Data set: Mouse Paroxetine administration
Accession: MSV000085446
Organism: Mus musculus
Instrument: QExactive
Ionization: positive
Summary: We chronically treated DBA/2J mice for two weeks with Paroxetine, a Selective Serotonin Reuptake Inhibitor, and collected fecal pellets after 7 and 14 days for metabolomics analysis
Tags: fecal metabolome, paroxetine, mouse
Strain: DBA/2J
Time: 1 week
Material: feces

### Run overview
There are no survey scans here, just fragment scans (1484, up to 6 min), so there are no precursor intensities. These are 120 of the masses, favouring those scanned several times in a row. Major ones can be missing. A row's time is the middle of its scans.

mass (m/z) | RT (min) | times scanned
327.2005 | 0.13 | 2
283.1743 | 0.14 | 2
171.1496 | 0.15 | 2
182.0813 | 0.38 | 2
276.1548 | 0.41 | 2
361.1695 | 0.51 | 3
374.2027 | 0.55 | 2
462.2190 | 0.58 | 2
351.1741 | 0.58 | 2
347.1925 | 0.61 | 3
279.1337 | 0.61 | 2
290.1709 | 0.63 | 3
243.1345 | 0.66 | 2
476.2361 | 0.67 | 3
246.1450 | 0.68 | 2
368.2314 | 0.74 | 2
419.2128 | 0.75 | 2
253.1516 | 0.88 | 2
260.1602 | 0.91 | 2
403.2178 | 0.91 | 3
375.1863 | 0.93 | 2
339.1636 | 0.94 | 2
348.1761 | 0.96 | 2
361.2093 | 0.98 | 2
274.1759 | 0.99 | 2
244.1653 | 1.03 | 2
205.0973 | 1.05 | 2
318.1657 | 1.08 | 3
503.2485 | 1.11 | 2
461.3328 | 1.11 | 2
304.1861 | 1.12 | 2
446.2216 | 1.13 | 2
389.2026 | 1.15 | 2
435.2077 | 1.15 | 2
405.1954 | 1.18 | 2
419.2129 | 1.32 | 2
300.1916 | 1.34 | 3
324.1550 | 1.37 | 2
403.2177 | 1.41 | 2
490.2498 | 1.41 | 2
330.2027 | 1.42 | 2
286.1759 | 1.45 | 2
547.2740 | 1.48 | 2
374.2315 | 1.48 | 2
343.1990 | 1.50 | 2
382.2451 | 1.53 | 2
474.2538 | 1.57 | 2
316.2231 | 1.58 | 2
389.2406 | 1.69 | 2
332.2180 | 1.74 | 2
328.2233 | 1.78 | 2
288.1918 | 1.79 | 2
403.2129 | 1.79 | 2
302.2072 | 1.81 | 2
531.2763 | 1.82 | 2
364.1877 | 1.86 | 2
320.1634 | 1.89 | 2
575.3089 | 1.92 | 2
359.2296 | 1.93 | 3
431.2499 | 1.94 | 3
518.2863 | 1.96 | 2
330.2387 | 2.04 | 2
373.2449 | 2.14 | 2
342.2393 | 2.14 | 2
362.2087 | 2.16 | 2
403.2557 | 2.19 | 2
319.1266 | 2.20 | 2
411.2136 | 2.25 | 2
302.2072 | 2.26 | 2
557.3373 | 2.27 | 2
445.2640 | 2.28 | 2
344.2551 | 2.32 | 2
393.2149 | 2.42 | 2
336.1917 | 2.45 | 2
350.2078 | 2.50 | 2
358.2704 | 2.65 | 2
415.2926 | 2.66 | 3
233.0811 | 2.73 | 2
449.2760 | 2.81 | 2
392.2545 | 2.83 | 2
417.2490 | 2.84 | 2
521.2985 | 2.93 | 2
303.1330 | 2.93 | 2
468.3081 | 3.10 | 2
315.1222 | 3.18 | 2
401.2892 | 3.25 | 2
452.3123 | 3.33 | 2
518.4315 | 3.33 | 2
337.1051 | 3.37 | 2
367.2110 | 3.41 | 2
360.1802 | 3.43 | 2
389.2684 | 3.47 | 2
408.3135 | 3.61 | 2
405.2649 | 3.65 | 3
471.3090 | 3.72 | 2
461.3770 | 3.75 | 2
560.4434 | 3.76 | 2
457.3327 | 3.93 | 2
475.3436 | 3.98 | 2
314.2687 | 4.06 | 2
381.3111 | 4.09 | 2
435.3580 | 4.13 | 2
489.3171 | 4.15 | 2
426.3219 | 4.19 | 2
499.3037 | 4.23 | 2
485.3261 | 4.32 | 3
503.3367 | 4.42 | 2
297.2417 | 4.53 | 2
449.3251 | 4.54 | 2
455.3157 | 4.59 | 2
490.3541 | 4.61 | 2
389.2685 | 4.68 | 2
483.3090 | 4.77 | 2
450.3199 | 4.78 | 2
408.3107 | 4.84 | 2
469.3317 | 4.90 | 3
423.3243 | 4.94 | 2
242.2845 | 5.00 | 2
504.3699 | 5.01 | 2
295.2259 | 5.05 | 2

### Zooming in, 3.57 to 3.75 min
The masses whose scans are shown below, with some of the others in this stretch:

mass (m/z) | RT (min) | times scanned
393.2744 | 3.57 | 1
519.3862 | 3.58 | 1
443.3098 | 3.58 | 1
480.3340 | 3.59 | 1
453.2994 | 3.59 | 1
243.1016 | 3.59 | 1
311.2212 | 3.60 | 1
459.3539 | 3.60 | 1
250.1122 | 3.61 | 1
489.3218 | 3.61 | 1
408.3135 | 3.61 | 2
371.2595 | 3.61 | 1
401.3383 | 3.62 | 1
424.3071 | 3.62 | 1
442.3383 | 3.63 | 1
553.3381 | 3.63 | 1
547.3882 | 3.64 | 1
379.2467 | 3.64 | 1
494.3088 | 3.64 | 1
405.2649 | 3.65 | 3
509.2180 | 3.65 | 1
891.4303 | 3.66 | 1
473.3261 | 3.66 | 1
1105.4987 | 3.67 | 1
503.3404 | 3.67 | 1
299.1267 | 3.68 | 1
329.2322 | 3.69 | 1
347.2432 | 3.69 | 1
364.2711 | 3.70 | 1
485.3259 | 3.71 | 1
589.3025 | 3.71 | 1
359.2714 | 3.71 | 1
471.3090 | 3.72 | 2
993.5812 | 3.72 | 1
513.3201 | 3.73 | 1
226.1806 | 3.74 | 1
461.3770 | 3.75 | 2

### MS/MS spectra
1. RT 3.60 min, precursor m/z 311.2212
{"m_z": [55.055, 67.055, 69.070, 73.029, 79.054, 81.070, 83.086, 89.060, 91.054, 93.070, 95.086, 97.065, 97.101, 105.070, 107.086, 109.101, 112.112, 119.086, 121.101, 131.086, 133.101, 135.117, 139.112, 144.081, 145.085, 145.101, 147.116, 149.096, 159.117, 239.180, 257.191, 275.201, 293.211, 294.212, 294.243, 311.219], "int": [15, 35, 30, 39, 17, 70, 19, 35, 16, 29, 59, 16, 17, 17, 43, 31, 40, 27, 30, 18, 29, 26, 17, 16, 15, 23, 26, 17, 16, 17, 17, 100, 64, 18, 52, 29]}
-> Ion formula C18H31O4+; adduct and structure open. Class: Fatty Acyls.
Peak formulas, by exact mass:
  55.055 C4H7+
  67.055 C5H7+
  69.070 C5H9+
  73.029 C3H5O2+
  79.054 C6H7+
  81.070 C6H9+
  83.086 C6H11+
  91.054 C7H7+
  93.070 C7H9+
  95.086 C7H11+
  97.065 C6H9O+
  97.101 C7H13+
  105.070 C8H9+
  107.086 C8H11+
  109.101 C8H13+
  119.086 C9H11+
  121.101 C9H13+
  131.086 C10H11+
  133.101 C10H13+
  135.117 C10H15+
  139.112 C9H15O+
  145.101 C11H13+
  147.116 C11H15+
  149.096 C10H13O+
  159.117 C12H15+
  239.180 C18H23+
  257.191 C18H25O+ (loss of 3 H2O)
  275.201 C18H27O2+ (loss of 2 H2O)
  293.211 C18H29O3+ (loss of H2O)
  311.219 precursor

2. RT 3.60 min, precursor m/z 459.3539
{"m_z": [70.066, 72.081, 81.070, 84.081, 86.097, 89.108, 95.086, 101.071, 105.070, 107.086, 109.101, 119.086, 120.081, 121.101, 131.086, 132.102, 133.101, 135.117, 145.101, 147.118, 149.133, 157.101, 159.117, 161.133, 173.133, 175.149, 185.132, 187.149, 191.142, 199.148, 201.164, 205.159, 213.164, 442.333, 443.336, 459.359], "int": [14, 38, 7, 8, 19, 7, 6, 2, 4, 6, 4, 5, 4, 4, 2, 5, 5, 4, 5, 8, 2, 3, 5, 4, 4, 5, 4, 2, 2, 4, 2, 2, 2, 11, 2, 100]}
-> Small ions: 173.133 C13H17+, 161.133 C12H17+, 159.117 C12H15+, 157.101 C12H13+, 149.133 C11H17+, 147.118 C11H15+, 145.101 C11H13+, 135.117 C10H15+, 133.101 C10H13+, 132.102 C6H14NO2+, 131.086 C10H11+, 121.101 C9H13+, 119.086 C9H11+, 109.101 C8H13+, 107.086 C8H11+, 105.070 C8H9+, 95.086 C7H11+, 89.108 C4H13N2+, 86.097 C5H12N+, 84.081 C5H10N+, 81.070 C6H9+, 72.081 C4H10N+, 70.066 C4H8N+. Often a marker: 86.097 (leucine or isoleucine immonium), 84.081 (lysine or pipecolate immonium), 70.066 (proline immonium); isomers are possible. Tentative formulas, best first: C23H47N4O5+, score 0.42.

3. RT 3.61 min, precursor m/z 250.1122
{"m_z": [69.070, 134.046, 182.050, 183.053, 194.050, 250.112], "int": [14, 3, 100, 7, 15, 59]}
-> Ion formula C11H16N5S+; adduct and structure open.
Peak formulas, by exact mass:
  69.070 C5H9+
  182.050 C6H8N5S+ (loss of C5H8)
  194.050 C7H8N5S+ (loss of C4H8)
  250.112 precursor

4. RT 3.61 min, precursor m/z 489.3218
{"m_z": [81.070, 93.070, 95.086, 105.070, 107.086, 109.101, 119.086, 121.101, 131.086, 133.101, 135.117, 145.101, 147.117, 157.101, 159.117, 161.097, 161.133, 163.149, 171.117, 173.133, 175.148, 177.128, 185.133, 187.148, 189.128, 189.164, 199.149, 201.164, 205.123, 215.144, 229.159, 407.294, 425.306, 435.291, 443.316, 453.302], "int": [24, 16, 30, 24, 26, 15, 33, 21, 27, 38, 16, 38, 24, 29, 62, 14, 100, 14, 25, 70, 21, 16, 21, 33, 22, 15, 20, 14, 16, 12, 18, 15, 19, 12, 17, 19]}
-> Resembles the [M+H-H2O]+ spectrum of Arjungenin (CC1(C)CCC2(C(=O)O)CCC3(C)C(=CCC4C5(C)CC(O)C(O)C(C)(CO)C5CCC43C)C2C1O, m/z 487.3418); the precursor differs by +O -CH2. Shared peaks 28, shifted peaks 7. Ion formula C29H45O6+. The scaffold is a hypothesis.
Peak formulas, by exact mass:
  93.070 C7H9+
  95.086 C7H11+
  105.070 C8H9+
  109.101 C8H13+
  119.086 C9H11+
  121.101 C9H13+
  131.086 C10H11+
  133.101 C10H13+
  135.117 C10H15+
  145.101 C11H13+
  147.117 C11H15+
  157.101 C12H13+
  159.117 C12H15+
  161.097 C11H13O+
  161.133 C12H17+
  163.149 C12H19+
  171.117 C13H15+
  173.133 C13H17+
  175.148 C13H19+
  177.128 C12H17O+
  185.133 C14H17+
  187.148 C14H19+
  189.128 C13H17O+
  189.164 C14H21+
  199.149 C15H19+
  201.164 C15H21+
  229.159 C16H21O+
  407.294 C28H39O2+
  435.291 C29H39O3+ (loss of 3 H2O)
  443.316 C28H43O4+ (loss of CH2O2)
  453.302 C29H41O4+ (loss of 2 H2O)

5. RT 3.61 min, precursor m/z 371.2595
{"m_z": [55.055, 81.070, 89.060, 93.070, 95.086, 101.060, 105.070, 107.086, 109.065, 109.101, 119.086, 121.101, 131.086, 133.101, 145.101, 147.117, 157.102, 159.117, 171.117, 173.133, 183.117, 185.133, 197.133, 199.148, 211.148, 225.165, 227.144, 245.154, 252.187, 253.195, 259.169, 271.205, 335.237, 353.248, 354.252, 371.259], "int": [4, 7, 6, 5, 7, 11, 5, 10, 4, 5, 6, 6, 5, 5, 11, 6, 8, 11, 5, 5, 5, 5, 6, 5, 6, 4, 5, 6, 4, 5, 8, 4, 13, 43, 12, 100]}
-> Ion formula C24H35O3+; adduct and structure open. Class: Steroids and steroid derivatives. Possibly formed in the source.
Peak formulas, by exact mass:
  55.055 C4H7+
  81.070 C6H9+
  93.070 C7H9+
  95.086 C7H11+
  101.060 C5H9O2+
  105.070 C8H9+
  107.086 C8H11+
  109.065 C7H9O+
  109.101 C8H13+
  119.086 C9H11+
  121.101 C9H13+
  131.086 C10H11+
  133.101 C10H13+
  145.101 C11H13+
  147.117 C11H15+
  157.102 C12H13+
  159.117 C12H15+
  171.117 C13H15+
  173.133 C13H17+
  183.117 C14H15+
  185.133 C14H17+
  197.133 C15H17+
  199.148 C15H19+
  211.148 C16H19+
  225.165 C17H21+
  227.144 C16H19O+
  245.154 C16H21O2+
  252.187 C19H24+•
  253.195 C19H25+
  259.169 C17H23O2+
  271.205 C19H27O+
  335.237 C24H31O+ (loss of 2 H2O)
  353.248 C24H33O2+ (loss of H2O)
  371.259 precursor

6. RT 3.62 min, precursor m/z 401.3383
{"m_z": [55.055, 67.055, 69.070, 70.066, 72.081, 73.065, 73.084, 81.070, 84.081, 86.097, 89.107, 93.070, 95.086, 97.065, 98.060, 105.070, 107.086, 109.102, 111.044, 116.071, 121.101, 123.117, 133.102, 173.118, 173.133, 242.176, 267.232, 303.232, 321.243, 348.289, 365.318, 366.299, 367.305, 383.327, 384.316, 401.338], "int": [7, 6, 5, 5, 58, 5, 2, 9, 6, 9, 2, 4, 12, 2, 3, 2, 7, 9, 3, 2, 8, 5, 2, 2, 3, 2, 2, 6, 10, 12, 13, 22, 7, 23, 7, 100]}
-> C22H45N2O4+; most likely C22H44N2O4 as [M+H]+. No structure assigned.
Peak formulas, by exact mass:
  55.055 C4H7+
  67.055 C5H7+
  69.070 C5H9+
  70.066 C4H8N+
  72.081 C4H10N+
  73.065 C4H9O+
  81.070 C6H9+
  84.081 C5H10N+
  86.097 C5H12N+
  93.070 C7H9+
  95.086 C7H11+
  98.060 C5H8NO+
  107.086 C8H11+
  109.102 C8H13+
  111.044 C6H7O2+
  121.101 C9H13+
  123.117 C9H15+
  173.118 C9H17O3+
  173.133 C13H17+
  348.289 C22H38NO2+ (loss of 2 H2O + NH3)
  365.318 C22H41N2O2+ (loss of 2 H2O)
  366.299 C22H40NO3+ (loss of H2O + NH3)
  383.327 C22H43N2O3+ (loss of H2O)
  401.338 precursor

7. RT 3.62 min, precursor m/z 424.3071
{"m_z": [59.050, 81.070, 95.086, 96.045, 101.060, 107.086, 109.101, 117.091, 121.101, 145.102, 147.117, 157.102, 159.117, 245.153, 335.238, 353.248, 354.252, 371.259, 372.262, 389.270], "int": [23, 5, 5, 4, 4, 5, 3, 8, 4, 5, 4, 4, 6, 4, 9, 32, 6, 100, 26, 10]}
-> [M+NH4]+ of C24H38O5; probably 3-Dehydrocholic acid, CC(CCC(=O)O)C1CCC2C3C(O)CC4CC(=O)CCC4(C)C3CC(O)C12C or a near isomer. Class: Steroids and steroid derivatives.
Chance of each structure for C24H38O5 [M+NH4]+:
  3-Dehydrocholic acid, CC(CCC(=O)O)C1CCC2C3C(O)CC4CC(=O)CCC4(C)C3CC(O)C12C, p=29%
  other, p=71%
Peak formulas, by exact mass:
  59.050 C3H7O+
  81.070 C6H9+
  95.086 C7H11+
  107.086 C8H11+
  117.091 C6H13O2+
  121.101 C9H13+
  145.102 C11H13+
  157.102 C12H13+
  159.117 C12H15+
  335.238 C24H31O+
  353.248 C24H33O2+
  371.259 C24H35O3+ (loss of 2 H2O + NH3)
  389.270 C24H37O4+ (loss of H2O + NH3)

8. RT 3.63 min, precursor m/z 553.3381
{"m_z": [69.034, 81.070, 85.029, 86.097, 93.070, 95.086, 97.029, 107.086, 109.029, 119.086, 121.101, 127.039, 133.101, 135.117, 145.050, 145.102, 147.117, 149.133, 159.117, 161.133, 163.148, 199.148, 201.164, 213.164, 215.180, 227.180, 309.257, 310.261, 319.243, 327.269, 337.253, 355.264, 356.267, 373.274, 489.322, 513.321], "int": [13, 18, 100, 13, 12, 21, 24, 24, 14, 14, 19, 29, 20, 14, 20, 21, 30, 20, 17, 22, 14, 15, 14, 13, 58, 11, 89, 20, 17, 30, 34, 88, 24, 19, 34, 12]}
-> Precursor loses CH2O2 + H2O to 489.322, C6H12O6 to 373.274. Small ions: 163.148 C12H19+, 161.133 C12H17+, 159.117 C12H15+, 149.133 C11H17+, 147.117 C11H15+, 145.102 C11H13+, 135.117 C10H15+, 133.101 C10H13+, 127.039 C6H7O3+, 121.101 C9H13+, 119.086 C9H11+, 109.029 C6H5O2+, 107.086 C8H11+, 97.029 C5H5O2+, 95.086 C7H11+, 93.070 C7H9+, 86.097 C5H12N+, 85.029 C4H5O2+, 81.070 C6H9+, 69.034 C4H5O+. Tentative formulas, best first: C31H45N4O5+, score 0.09.

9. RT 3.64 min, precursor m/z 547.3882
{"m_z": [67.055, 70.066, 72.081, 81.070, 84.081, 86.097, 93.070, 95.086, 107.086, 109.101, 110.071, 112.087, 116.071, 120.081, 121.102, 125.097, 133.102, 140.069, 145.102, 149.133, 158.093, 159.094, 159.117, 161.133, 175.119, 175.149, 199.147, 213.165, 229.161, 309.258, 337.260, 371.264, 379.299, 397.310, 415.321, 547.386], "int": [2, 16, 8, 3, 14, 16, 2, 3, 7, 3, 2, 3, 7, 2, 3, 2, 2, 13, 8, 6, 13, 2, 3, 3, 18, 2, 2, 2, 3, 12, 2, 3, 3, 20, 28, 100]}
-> Small ions: 161.133 C12H17+, 159.117 C12H15+, 158.093 C6H12N3O2+, 149.133 C11H17+, 145.102 C11H13+, 133.102 C10H13+, 125.097 C8H13O+, 121.102 C9H13+, 116.071 C5H10NO2+, 110.071 C5H8N3+, 109.101 C8H13+, 107.086 C8H11+, 95.086 C7H11+, 93.070 C7H9+, 86.097 C5H12N+, 84.081 C5H10N+, 81.070 C6H9+, 72.081 C4H10N+, 70.066 C4H8N+, 67.055 C5H7+. Often a marker: 86.097 (leucine or isoleucine immonium), 84.081 (lysine or pipecolate immonium), 70.066 (proline immonium); isomers are possible.

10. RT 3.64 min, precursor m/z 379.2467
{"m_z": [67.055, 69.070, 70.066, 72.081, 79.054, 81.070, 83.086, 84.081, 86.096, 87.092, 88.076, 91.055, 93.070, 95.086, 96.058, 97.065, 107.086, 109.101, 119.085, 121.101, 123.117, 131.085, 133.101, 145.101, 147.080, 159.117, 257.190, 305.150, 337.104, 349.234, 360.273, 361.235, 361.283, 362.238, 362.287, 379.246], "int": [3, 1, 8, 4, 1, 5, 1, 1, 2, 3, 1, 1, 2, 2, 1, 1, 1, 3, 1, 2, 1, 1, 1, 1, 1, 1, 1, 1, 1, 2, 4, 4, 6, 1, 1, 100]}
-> Precursor loses H2O to 361.235. Small ions: 159.117 C12H15+, 145.101 C11H13+, 133.101 C10H13+, 131.085 C10H11+, 123.117 C9H15+, 121.101 C9H13+, 119.085 C9H11+, 109.101 C8H13+, 107.086 C8H11+, 97.065 C6H9O+, 95.086 C7H11+, 93.070 C7H9+, 91.055 C7H7+, 88.076 C4H10NO+, 87.092 C4H11N2+, 86.096 C5H12N+, 84.081 C5H10N+, 83.086 C6H11+, 81.070 C6H9+, 79.054 C6H7+, 72.081 C4H10N+, 70.066 C4H8N+, 69.070 C5H9+, 67.055 C5H7+. Often a marker: 86.096 (leucine or isoleucine immonium), 84.081 (lysine or pipecolate immonium), 70.066 (proline immonium); isomers are possible.

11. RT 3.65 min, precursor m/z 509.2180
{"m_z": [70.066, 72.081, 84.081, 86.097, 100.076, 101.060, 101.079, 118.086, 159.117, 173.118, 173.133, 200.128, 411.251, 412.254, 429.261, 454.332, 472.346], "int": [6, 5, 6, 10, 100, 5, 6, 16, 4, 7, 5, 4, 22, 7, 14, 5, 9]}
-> Precursor loses SO3 to 429.261. Small ions: 173.133 C13H17+, 173.118 C9H17O3+, 118.086 C5H12NO2+, 101.060 C5H9O2+, 100.076 C5H10NO+, 86.097 C5H12N+, 84.081 C5H10N+, 70.066 C4H8N+.

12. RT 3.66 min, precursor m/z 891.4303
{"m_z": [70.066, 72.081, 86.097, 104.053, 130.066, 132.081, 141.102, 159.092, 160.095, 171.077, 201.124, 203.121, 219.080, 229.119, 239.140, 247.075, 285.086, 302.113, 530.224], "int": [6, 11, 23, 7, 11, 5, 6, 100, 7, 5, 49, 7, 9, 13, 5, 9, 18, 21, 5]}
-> Small ions: 159.092 C10H11N2+, 141.102 C7H13N2O+, 132.081 C9H10N+, 130.066 C9H8N+, 86.097 C5H12N+, 72.081 C4H10N+, 70.066 C4H8N+. Often a marker: 159.092 (tryptophan immonium), 86.097 (leucine or isoleucine immonium); isomers are possible.

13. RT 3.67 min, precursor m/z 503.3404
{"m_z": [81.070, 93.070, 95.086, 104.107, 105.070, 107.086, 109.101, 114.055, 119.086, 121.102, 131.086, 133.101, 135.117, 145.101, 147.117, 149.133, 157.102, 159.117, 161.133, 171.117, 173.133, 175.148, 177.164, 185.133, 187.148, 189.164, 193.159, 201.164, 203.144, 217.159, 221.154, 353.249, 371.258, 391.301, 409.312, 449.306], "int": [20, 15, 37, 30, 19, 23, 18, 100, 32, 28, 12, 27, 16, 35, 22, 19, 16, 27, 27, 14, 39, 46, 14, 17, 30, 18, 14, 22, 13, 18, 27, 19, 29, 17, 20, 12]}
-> Small ions: 173.133 C13H17+, 171.117 C13H15+, 161.133 C12H17+, 159.117 C12H15+, 157.102 C12H13+, 149.133 C11H17+, 147.117 C11H15+, 145.101 C11H13+, 135.117 C10H15+, 133.101 C10H13+, 131.086 C10H11+, 121.102 C9H13+, 119.086 C9H11+, 114.055 C5H8NO2+, 109.101 C8H13+, 107.086 C8H11+, 105.070 C8H9+, 104.107 C5H14NO+, 95.086 C7H11+, 93.070 C7H9+, 81.070 C6H9+. Often a marker: 104.107 (choline); isomers are possible. Tentative formulas, best first: C30H48ClN2O2+, score 0.14.

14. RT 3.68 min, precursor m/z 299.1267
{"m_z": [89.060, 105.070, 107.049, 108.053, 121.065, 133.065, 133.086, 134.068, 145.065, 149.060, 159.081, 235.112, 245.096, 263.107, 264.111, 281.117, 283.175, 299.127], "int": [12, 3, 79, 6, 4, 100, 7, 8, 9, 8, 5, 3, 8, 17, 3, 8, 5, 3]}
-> Putatively Enterolactone (C18H18O4, [M+H]+): O=C1OCC(Cc2cccc(O)c2)C1Cc1cccc(O)c1. Compound class: Furanoid lignans.
Peak formulas, by exact mass:
  105.070 C8H9+
  107.049 C7H7O+
  121.065 C8H9O+
  133.065 C9H9O+
  145.065 C10H9O+
  149.060 C9H9O2+
  159.081 C11H11O+
  235.112 C17H15O+ (loss of CH2O2 + H2O)
  245.096 C18H13O+ (loss of 3 H2O)
  263.107 C18H15O2+ (loss of 2 H2O)
  281.117 C18H17O3+ (loss of H2O)
  299.127 precursor

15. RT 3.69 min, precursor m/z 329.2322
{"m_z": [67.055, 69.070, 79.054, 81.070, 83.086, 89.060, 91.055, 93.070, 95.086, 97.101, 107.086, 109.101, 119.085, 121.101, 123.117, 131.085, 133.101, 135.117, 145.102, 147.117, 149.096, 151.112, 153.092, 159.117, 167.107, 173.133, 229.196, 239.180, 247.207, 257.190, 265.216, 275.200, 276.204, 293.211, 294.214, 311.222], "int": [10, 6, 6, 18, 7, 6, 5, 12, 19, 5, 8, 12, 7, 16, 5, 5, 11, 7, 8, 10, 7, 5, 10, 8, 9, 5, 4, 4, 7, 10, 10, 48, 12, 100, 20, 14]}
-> Ion formula C18H33O5+; adduct and structure open. Class: Fatty Acyls.
Peak formulas, by exact mass:
  67.055 C5H7+
  69.070 C5H9+
  79.054 C6H7+
  81.070 C6H9+
  83.086 C6H11+
  91.055 C7H7+
  93.070 C7H9+
  95.086 C7H11+
  97.101 C7H13+
  107.086 C8H11+
  109.101 C8H13+
  119.085 C9H11+
  121.101 C9H13+
  123.117 C9H15+
  131.085 C10H11+
  133.101 C10H13+
  135.117 C10H15+
  145.102 C11H13+
  147.117 C11H15+
  149.096 C10H13O+
  151.112 C10H15O+
  153.092 C9H13O2+
  159.117 C12H15+
  167.107 C10H15O2+
  173.133 C13H17+
  229.196 C17H25+
  239.180 C18H23+
  247.207 C17H27O+
  257.190 C18H25O+
  265.216 C17H29O2+ (loss of CH2O2 + H2O)
  275.200 C18H27O2+ (loss of 3 H2O)
  293.211 C18H29O3+ (loss of 2 H2O)
  311.222 C18H31O4+ (loss of H2O)

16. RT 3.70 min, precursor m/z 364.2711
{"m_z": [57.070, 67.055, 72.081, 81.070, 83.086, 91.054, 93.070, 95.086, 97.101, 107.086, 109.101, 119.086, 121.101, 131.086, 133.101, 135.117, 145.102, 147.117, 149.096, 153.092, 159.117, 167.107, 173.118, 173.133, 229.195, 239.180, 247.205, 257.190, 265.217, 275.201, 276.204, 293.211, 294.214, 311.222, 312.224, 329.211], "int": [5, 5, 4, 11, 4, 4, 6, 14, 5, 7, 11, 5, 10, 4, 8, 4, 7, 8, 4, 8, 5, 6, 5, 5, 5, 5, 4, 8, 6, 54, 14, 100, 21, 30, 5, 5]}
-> C18H38NO6+; most likely C18H34O6 as [M+NH4]+. No structure assigned. Class: Fatty Acyls.
Peak formulas, by exact mass:
  57.070 C4H9+
  67.055 C5H7+
  81.070 C6H9+
  93.070 C7H9+
  95.086 C7H11+
  97.101 C7H13+
  107.086 C8H11+
  109.101 C8H13+
  119.086 C9H11+
  121.101 C9H13+
  131.086 C10H11+
  133.101 C10H13+
  135.117 C10H15+
  145.102 C11H13+
  147.117 C11H15+
  149.096 C10H13O+
  153.092 C9H13O2+
  159.117 C12H15+
  167.107 C10H15O2+
  173.118 C9H17O3+
  173.133 C13H17+
  229.195 C17H25+
  247.205 C17H27O+
  265.217 C17H29O2+
  275.201 C18H27O2+
  293.211 C18H29O3+
  311.222 C18H31O4+ (loss of 2 H2O + NH3)

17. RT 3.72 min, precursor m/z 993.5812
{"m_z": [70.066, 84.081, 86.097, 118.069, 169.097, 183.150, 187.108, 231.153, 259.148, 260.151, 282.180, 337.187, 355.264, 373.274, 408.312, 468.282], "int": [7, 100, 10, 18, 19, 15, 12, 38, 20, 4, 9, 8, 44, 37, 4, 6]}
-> Small ions: 169.097 C8H13N2O2+, 86.097 C5H12N+, 84.081 C5H10N+, 70.066 C4H8N+. Often a marker: 84.081 (lysine or pipecolate immonium); isomers are possible.

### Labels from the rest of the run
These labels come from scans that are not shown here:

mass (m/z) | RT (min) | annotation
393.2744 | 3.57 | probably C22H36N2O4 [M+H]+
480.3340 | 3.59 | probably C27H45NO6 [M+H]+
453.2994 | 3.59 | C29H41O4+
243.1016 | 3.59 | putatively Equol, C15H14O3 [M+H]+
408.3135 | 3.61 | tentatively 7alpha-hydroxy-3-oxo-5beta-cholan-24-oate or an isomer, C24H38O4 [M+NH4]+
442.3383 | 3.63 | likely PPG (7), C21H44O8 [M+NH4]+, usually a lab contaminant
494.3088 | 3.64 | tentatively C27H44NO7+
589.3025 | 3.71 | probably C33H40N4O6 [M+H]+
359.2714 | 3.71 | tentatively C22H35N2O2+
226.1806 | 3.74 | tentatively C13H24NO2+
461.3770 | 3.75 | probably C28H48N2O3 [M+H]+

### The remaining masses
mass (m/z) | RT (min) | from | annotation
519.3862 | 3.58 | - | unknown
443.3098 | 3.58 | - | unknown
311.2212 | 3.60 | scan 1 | C18H31O4+
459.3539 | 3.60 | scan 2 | unknown
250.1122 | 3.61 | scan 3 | C11H16N5S+
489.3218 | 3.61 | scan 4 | C29H45O6+
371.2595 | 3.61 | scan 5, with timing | probably [M+H-2H2O]+ of the molecule that gives 424.3071 (likely 3-Dehydrocholic acid or an isomer)
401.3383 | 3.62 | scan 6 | probably C22H44N2O4 [M+H]+
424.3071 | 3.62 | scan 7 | likely 3-Dehydrocholic acid or an isomer, C24H38O5 [M+NH4]+
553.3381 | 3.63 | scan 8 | unknown
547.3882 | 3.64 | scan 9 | unknown
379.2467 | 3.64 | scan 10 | unknown
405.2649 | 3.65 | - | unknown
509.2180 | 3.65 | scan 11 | unknown
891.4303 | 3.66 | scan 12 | unknown
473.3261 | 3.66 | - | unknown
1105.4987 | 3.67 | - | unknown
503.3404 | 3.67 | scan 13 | unknown
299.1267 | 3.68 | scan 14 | putatively Enterolactone, C18H18O4 [M+H]+
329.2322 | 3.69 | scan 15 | C18H33O5+
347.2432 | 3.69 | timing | probably [M+H]+ of the molecule that gives 364.2711 (C18H34O6)
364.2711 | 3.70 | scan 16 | probably C18H34O6 [M+NH4]+
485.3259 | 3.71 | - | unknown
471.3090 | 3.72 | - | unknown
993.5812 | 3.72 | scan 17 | unknown
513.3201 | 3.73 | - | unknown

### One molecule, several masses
- At 3.62 min, 2 masses probably come from one molecule, likely 3-Dehydrocholic acid or an isomer (C24H38O5): 424.3071 [M+NH4]+ and 371.2595 [M+H-2H2O]+.
- At 3.70 min, 2 masses probably come from one molecule, C18H34O6: 364.2711 [M+NH4]+ and 347.2432 [M+H]+.